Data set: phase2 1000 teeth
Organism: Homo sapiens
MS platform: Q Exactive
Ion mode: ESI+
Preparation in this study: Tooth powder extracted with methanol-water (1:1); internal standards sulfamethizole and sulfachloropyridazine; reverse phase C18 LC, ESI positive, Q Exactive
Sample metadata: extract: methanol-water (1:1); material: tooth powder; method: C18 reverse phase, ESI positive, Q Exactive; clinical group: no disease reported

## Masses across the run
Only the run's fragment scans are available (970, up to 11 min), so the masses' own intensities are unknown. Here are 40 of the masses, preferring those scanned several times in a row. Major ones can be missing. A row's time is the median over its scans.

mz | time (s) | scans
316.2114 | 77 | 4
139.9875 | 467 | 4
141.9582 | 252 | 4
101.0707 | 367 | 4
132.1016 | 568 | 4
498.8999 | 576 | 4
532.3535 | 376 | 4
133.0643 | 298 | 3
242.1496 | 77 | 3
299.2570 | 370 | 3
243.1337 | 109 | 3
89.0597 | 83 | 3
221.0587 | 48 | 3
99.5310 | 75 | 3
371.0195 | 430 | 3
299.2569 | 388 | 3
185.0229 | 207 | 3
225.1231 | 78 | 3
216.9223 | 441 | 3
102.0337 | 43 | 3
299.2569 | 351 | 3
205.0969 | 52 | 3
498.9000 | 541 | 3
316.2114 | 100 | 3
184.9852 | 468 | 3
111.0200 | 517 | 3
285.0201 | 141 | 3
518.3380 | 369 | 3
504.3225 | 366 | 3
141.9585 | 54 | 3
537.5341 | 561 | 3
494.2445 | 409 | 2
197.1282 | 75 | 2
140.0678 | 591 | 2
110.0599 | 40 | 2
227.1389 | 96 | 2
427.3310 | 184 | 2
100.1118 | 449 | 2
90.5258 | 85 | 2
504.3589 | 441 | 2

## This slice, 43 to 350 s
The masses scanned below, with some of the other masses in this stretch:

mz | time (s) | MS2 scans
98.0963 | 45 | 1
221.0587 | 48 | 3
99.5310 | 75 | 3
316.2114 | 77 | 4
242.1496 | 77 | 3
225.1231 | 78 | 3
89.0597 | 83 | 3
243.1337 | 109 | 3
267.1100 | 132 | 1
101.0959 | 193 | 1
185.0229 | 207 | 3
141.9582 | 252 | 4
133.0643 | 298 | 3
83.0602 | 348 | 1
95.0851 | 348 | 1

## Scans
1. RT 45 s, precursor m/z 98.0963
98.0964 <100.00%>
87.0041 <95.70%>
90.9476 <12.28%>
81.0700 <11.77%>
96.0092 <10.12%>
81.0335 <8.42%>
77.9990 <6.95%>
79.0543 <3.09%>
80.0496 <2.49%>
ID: Ion formula probably C6H12N+.

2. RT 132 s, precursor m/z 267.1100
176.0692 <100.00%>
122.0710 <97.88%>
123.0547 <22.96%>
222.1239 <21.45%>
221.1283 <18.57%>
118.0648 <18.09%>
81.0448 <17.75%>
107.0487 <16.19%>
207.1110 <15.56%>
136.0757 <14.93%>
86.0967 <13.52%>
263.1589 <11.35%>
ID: Ion formula C14H16N2NaO2+; adduct and structure open. This ion alone may not settle the call.
Peak formulas, by exact mass: 136.0757 C8H10NO+ | 123.0547 C6H7N2O+ | 118.0648 C8H8N+ | 107.0487 C7H7O+ | 86.0967 C5H12N+ | 81.0448 C4H5N2+

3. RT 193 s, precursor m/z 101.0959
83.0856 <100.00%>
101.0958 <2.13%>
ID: Ion C6H13O+, likely [M+H]+ of C6H12O; structure open. This scan alone may not settle the call.
Ranked candidates for C6H12O [M+H]+: 0.08 2-propylcyclopropan-1-ol, CCCC1CC1O | 0.05 1,2-dimethylcyclobutan-1-ol, CC1CCC1(C)O | 0.04 1,2,2-trimethylcyclopropan-1-ol, CC1(C)CC1(C)O | 0.83 something else
Peak formulas, by exact mass: 101.0958 C6H13O+ (precursor) | 83.0856 C6H11+ loss of H2O

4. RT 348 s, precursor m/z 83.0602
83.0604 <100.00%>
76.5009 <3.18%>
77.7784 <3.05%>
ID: Ion formula probably C4H7N2+. This ion alone may not settle the call.

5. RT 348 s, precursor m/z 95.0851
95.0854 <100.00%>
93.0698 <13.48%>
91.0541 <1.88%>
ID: Ion formula C7H11+; adduct and structure open.

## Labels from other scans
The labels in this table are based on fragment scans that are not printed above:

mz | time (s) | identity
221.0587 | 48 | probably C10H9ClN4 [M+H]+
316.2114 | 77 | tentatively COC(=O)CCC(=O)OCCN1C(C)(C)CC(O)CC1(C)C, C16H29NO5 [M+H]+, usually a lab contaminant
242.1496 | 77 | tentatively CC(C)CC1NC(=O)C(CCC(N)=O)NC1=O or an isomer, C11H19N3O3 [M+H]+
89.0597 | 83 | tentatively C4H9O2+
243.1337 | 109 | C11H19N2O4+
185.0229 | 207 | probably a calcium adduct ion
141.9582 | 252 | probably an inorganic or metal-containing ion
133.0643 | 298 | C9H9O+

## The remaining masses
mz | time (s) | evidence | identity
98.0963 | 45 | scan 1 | tentatively C6H12N+
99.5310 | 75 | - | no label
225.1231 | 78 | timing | probably [M+H-NH3]+ of the molecule that gives 242.1496 (tentatively CC(C)CC1NC(=O)C(CCC(N)=O)NC1=O or an isomer)
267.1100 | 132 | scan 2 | probably C14H16N2NaO2+
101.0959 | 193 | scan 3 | probably C6H12O [M+H]+
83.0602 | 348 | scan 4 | tentatively C4H7N2+
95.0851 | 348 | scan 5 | probably C7H11+

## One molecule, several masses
- At 77 s, 2 masses probably come from one molecule, tentatively CC(C)CC1NC(=O)C(CCC(N)=O)NC1=O or an isomer (C11H19N3O3): 242.1496 [M+H]+ and 225.1231 [M+H-NH3]+.